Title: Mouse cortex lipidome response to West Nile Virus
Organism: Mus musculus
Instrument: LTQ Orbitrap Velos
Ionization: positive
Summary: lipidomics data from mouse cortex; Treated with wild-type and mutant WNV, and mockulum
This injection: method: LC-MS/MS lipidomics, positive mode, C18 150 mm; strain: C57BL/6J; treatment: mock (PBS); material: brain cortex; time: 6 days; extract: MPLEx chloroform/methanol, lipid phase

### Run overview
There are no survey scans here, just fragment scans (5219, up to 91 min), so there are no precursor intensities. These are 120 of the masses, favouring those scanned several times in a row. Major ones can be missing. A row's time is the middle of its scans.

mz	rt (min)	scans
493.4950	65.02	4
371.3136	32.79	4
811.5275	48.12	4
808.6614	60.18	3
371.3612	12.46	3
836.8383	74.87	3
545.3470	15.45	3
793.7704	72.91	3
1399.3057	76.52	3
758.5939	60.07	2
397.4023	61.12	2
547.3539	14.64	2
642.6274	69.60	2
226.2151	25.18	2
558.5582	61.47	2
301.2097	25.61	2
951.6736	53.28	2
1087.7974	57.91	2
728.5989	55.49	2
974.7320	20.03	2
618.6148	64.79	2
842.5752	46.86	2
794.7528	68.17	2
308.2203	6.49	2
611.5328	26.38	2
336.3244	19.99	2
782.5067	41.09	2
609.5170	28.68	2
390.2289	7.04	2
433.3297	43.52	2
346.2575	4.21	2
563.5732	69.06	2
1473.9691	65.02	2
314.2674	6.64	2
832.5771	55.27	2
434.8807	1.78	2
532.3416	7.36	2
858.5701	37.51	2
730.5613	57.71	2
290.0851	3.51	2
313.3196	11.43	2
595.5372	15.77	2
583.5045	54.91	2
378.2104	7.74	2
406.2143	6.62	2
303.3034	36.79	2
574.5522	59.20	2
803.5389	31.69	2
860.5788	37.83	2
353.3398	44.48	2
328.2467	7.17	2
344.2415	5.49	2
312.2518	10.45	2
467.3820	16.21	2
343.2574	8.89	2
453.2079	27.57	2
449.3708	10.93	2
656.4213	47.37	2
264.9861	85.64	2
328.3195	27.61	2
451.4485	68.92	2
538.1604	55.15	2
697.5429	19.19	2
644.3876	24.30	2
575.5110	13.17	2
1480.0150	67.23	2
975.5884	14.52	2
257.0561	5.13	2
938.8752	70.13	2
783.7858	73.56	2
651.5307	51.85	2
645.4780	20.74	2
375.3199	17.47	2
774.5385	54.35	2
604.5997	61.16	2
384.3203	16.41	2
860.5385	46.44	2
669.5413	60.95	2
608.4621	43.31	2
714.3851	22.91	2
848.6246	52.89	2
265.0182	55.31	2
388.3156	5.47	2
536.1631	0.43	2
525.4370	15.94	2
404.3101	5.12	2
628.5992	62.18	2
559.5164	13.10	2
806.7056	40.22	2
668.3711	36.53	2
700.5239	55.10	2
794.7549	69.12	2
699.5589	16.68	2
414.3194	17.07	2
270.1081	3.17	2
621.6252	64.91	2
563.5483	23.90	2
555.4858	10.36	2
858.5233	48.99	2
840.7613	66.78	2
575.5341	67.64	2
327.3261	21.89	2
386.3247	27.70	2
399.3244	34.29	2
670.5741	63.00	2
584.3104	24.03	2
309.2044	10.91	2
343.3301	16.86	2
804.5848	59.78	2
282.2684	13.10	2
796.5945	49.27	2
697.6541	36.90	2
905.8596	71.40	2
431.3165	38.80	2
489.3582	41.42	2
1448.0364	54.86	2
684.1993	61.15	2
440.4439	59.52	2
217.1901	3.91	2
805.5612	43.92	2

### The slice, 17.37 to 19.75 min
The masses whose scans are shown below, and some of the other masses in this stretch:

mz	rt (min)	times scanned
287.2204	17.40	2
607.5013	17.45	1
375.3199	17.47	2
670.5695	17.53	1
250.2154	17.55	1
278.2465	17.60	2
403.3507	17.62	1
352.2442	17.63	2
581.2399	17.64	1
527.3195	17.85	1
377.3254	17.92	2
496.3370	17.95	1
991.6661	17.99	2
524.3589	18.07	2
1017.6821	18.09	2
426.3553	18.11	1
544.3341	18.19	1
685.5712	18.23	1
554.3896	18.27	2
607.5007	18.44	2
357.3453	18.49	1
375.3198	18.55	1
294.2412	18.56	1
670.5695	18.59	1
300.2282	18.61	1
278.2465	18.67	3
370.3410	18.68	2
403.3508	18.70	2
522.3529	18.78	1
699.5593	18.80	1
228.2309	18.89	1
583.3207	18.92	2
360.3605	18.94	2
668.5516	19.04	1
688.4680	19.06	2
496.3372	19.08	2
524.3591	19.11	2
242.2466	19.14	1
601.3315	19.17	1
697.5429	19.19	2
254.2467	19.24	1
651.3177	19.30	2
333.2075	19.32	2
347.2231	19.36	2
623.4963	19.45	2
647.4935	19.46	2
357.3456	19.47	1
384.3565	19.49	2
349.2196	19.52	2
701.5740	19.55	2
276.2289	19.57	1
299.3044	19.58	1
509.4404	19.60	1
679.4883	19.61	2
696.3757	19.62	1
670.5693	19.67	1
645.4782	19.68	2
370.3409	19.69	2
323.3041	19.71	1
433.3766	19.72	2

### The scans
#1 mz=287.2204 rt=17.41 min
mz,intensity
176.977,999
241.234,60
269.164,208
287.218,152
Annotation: Best ion formula, uncertain: C16H31O4+. Another ion of the same compound would help confirm this. Some main peaks are unassigned, so the spectrum may be mixed.

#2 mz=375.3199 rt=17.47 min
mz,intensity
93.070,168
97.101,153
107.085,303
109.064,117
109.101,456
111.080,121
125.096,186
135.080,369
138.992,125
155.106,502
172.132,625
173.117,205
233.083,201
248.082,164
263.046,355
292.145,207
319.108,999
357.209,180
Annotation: By mass alone: 135.080 C9H11O+, 125.096 C8H13O+, 109.101 C8H13+, 107.085 C8H11+, 97.101 C7H13+, 93.070 C7H9+.

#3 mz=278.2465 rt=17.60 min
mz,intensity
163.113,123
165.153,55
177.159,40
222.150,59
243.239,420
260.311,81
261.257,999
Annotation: Ion formula C18H32NO+; adduct and structure open. This scan alone may not settle the call. Some main peaks are unassigned, so the spectrum may be mixed.

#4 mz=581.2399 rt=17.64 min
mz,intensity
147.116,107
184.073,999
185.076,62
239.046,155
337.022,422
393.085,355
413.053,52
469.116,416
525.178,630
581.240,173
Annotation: Precursor loses C4H8 to 525.178. By mass alone: 147.116 C11H15+.

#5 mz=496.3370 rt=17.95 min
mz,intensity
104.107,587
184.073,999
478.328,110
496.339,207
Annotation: Fragments are those of a lysophosphatidylcholine. Mass fits LPC 16:0, C24H50NO7P, as [M+H]+. Branching and the place of the chain on the backbone are not determined.
Annotated peaks:
- m/z 104.107 C5H14NO+
- m/z 184.073 C5H15NO4P+
- m/z 478.328 C24H49NO6P+
- m/z 496.339 C24H51NO7P+ precursor

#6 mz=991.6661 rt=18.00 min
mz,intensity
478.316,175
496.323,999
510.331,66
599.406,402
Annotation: Elutes with scan 5, and together they fit one molecule, C24H50NO7P, as [M+H]+ there and [2M+H]+ here. So this ion is probably C48H101N2O14P2+.
Annotated peaks:
- m/z 478.316 C27H44NO6+
- m/z 510.331 C28H49NO5P+

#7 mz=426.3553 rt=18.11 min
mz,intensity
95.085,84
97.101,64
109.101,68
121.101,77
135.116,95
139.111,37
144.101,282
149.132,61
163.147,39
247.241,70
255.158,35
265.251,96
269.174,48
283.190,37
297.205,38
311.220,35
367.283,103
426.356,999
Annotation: Ion formula C25H48NO4+; adduct and structure open. (p = 1.00). Class: Fatty Acyls.
Annotated peaks:
- m/z 95.085 C7H11+
- m/z 97.101 C7H13+
- m/z 109.101 C8H13+
- m/z 121.101 C9H13+
- m/z 135.116 C10H15+
- m/z 139.111 C9H15O+
- m/z 144.101 C7H14NO2+
- m/z 149.132 C11H17+
- m/z 163.147 C12H19+
- m/z 247.241 C18H31+
- m/z 255.158 C14H23O4+
- m/z 265.251 C18H33O+
- m/z 269.174 C15H25O4+
- m/z 283.190 C16H27O4+
- m/z 297.205 C17H29O4+
- m/z 311.220 C18H31O4+
- m/z 367.283 C22H39O4+
- m/z 426.356 C25H48NO4+ precursor

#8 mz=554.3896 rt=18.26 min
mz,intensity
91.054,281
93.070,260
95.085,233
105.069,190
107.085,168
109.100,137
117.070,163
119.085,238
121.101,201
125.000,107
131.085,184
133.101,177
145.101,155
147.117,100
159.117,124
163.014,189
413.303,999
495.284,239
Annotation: By mass alone: 159.117 C12H15+, 147.117 C11H15+, 145.101 C11H13+, 133.101 C10H13+, 131.085 C10H11+, 121.101 C9H13+, 119.085 C9H11+, 117.070 C9H9+, 109.100 C8H13+, 107.085 C8H11+, 105.069 C8H9+, 95.085 C7H11+, 93.070 C7H9+, 91.054 C7H7+.

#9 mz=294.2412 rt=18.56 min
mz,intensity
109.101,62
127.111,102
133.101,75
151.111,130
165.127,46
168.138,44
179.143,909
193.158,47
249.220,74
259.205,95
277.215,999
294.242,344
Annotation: Ion formula C18H32NO2+; adduct and structure open. (p = 0.99).
Annotated peaks:
- m/z 109.101 C8H13+
- m/z 127.111 C8H15O+
- m/z 133.101 C10H13+
- m/z 151.111 C10H15O+
- m/z 165.127 C11H17O+
- m/z 168.138 C10H18NO+
- m/z 179.143 C12H19O+
- m/z 193.158 C13H21O+
- m/z 249.220 C17H29O+
- m/z 259.205 C18H27O+
- m/z 277.215 C18H29O2+
- m/z 294.242 C18H32NO2+ precursor

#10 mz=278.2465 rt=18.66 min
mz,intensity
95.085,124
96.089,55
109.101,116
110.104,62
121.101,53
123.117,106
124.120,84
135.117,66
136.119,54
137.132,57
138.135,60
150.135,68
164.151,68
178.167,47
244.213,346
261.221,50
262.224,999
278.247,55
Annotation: Ion formula C18H32NO+; adduct and structure open. This scan alone may not settle the call. Some main peaks are unassigned, so the spectrum may be mixed.

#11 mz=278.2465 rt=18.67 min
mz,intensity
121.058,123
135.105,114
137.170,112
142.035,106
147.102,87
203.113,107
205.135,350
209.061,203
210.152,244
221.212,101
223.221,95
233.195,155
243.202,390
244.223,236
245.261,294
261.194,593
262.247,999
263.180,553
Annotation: Ion formula C18H32NO+; adduct and structure open. This scan alone may not settle the call. Some main peaks are unassigned, so the spectrum may be mixed.

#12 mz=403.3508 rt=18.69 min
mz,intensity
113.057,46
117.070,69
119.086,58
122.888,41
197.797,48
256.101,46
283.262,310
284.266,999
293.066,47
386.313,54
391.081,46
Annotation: By mass alone: 119.086 C9H11+, 117.070 C9H9+.

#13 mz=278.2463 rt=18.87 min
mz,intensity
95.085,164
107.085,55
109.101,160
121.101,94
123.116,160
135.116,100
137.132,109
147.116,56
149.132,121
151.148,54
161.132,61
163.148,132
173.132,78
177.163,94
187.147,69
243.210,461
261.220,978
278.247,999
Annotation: Ion formula C18H32NO+; adduct and structure open. (p = 0.98).
Annotated peaks:
- m/z 95.085 C7H11+
- m/z 107.085 C8H11+
- m/z 109.101 C8H13+
- m/z 121.101 C9H13+
- m/z 123.116 C9H15+
- m/z 135.116 C10H15+
- m/z 137.132 C10H17+
- m/z 147.116 C11H15+
- m/z 149.132 C11H17+
- m/z 151.148 C11H19+
- m/z 161.132 C12H17+
- m/z 163.148 C12H19+
- m/z 177.163 C13H21+
- m/z 243.210 C18H27+
- m/z 261.220 C18H29O+
- m/z 278.247 C18H32NO+ precursor

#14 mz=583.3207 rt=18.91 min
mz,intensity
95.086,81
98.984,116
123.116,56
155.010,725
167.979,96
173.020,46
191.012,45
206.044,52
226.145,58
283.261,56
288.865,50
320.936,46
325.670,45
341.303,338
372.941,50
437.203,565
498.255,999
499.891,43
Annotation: Best ion formula, uncertain: C27H52O11P+. This scan alone may not settle the call.

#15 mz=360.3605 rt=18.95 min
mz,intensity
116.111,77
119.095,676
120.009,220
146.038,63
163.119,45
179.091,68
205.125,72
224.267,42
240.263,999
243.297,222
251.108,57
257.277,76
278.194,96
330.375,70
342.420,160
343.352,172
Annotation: Ion formula C25H46N+; adduct and structure open. This scan alone may not settle the call. Some main peaks are unassigned, so the spectrum may be mixed.

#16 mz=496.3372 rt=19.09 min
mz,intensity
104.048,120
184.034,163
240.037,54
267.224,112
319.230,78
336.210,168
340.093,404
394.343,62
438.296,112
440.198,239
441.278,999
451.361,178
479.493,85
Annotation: Best ion formula, uncertain: C24H51NO7P+.

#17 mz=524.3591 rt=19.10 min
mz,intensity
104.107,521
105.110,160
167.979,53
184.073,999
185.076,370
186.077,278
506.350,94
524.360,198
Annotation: Best ion formula, uncertain: C26H53NO7P+. The selected precursor is its M+2 isotope peak. (p = 0.78)

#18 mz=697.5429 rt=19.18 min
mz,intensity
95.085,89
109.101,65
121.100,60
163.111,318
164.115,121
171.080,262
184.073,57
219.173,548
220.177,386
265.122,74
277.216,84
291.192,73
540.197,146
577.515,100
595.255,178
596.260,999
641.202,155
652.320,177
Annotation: By mass alone: 109.101 C8H13+, 95.085 C7H11+.

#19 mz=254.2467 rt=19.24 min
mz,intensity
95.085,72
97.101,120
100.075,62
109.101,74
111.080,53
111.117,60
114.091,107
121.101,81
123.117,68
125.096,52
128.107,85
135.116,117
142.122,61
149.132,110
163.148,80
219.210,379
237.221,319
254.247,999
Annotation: C16H32NO+; most likely C16H31NO as [M+H]+. No structure assigned. (p = 0.91). Class: Fatty Acyls.
Annotated peaks:
- m/z 95.085 C7H11+
- m/z 97.101 C7H13+
- m/z 100.075 C5H10NO+
- m/z 109.101 C8H13+
- m/z 111.080 C7H11O+
- m/z 111.117 C8H15+
- m/z 114.091 C6H12NO+
- m/z 121.101 C9H13+
- m/z 123.117 C9H15+
- m/z 125.096 C8H13O+
- m/z 128.107 C7H14NO+
- m/z 135.116 C10H15+
- m/z 142.122 C8H16NO+
- m/z 219.210 C16H27+
- m/z 237.221 C16H29O+
- m/z 254.247 C16H32NO+ precursor

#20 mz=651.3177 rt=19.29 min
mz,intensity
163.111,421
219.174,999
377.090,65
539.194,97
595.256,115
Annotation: Ranked ion formulas (unconfirmed): C30H51O15+, score 0.66. If right, neutral C30H50O15, [M+H]+. Under C30H51O15+: fragments: 595.256 C26H43O15+, 539.194 C22H35O15+, 377.090 C11H21O14+, 219.174 C15H23O+, 163.111 C11H15O+. Precursor loses C4H8 to 595.256.

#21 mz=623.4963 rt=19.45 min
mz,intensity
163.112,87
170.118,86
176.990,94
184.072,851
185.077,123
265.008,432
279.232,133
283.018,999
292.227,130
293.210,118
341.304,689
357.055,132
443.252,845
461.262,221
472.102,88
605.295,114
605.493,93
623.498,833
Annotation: By mass alone: 163.112 C11H15O+.

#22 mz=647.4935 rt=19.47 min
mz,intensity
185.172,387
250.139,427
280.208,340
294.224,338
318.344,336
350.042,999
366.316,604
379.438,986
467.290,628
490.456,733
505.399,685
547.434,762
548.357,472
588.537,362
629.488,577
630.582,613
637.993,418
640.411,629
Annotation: Best ion formula, uncertain: C36H68N2NaO6+. This scan alone may not settle the call.

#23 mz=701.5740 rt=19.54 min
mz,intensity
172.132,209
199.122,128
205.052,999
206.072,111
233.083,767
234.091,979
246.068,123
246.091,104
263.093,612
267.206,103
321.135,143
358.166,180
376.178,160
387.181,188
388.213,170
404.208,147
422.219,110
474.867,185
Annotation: Not annotated.

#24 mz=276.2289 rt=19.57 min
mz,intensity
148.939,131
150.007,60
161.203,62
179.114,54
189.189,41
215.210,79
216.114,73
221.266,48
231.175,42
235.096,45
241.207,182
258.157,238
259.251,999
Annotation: Best ion formula, uncertain: C16H31NNaO+. Another ion of the same compound would help confirm this. Some main peaks are unassigned, so the spectrum may be mixed.

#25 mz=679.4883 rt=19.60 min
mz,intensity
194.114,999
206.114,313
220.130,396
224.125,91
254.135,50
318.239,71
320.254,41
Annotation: Ranked ion formulas (unconfirmed): C35H71N2O8S+, score 0.32.

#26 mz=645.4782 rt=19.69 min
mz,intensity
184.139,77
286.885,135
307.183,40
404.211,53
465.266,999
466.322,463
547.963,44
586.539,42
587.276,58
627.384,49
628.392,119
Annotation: Best ion formula, uncertain: C36H66N2NaO6+. This scan alone may not settle the call. Some main peaks are unassigned, so the spectrum may be mixed.

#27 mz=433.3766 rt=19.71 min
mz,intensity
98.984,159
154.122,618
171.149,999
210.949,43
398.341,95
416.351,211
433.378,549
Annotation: Best ion formula, uncertain: C27H49N2O2+. (p = 0.89).
Annotated peaks:
- m/z 154.122 C9H16NO+
- m/z 171.149 C9H19N2O+
- m/z 398.341 C27H44NO+
- m/z 416.351 C27H46NO2+
- m/z 433.378 C27H49N2O2+ precursor

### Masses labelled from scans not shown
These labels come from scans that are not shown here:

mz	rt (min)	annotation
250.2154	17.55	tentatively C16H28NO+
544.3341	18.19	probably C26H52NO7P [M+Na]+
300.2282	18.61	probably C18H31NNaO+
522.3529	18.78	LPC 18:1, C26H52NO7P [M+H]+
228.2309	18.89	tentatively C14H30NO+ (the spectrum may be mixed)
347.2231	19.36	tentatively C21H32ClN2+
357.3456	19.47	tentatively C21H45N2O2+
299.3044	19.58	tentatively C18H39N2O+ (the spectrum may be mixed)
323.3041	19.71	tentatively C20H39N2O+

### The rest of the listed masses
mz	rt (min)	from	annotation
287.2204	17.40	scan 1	tentatively C16H31O4+ (the spectrum may be mixed)
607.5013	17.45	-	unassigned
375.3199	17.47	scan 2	unassigned
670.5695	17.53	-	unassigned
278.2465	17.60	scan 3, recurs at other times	probably C18H32NO+ (the spectrum may be mixed) (perhaps background, or a peak's tail)
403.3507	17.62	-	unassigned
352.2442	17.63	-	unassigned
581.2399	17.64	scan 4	unassigned
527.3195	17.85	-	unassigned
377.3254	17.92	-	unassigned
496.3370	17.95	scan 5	LPC 16:0, C24H50NO7P [M+H]+
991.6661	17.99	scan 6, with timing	probably [2M+H]+ of the molecule that gives 496.3370 (LPC 16:0)
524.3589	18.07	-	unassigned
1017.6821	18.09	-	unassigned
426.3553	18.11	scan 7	C25H48NO4+
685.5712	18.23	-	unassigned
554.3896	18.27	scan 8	unassigned
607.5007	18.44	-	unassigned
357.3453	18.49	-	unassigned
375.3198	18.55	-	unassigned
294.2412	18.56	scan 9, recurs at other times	C18H32NO2+ (perhaps background, or a peak's tail)
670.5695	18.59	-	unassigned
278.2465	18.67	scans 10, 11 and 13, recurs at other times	probably C18H32NO+ (the spectrum may be mixed) (perhaps background, or a peak's tail)
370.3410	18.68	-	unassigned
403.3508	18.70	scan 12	unassigned
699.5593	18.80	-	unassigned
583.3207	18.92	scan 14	tentatively C27H52O11P+
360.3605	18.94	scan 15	probably C25H46N+ (the spectrum may be mixed)
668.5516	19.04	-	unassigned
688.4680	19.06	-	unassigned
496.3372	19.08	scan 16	tentatively C24H51NO7P+
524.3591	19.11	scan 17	perhaps an isotope peak of C26H53NO7P+
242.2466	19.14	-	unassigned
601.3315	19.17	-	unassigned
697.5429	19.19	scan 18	unassigned
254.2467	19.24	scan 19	probably C16H31NO [M+H]+
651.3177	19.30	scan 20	unassigned
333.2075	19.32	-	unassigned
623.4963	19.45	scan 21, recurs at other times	unassigned (perhaps background, or a peak's tail)
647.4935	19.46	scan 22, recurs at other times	tentatively C36H68N2NaO6+ (perhaps background, or a peak's tail)
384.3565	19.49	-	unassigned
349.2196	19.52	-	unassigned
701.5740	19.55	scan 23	unassigned
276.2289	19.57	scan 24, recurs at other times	tentatively C16H31NNaO+ (the spectrum may be mixed) (perhaps background, or a peak's tail)
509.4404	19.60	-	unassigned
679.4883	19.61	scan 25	unassigned
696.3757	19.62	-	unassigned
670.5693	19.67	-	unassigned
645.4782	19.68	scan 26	tentatively C36H66N2NaO6+ (the spectrum may be mixed)
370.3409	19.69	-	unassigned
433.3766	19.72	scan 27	tentatively C27H49N2O2+

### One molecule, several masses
- At 17.95 min, 2 masses probably come from one molecule, LPC 16:0 (C24H50NO7P): 496.3370 [M+H]+ and 991.6661 [2M+H]+.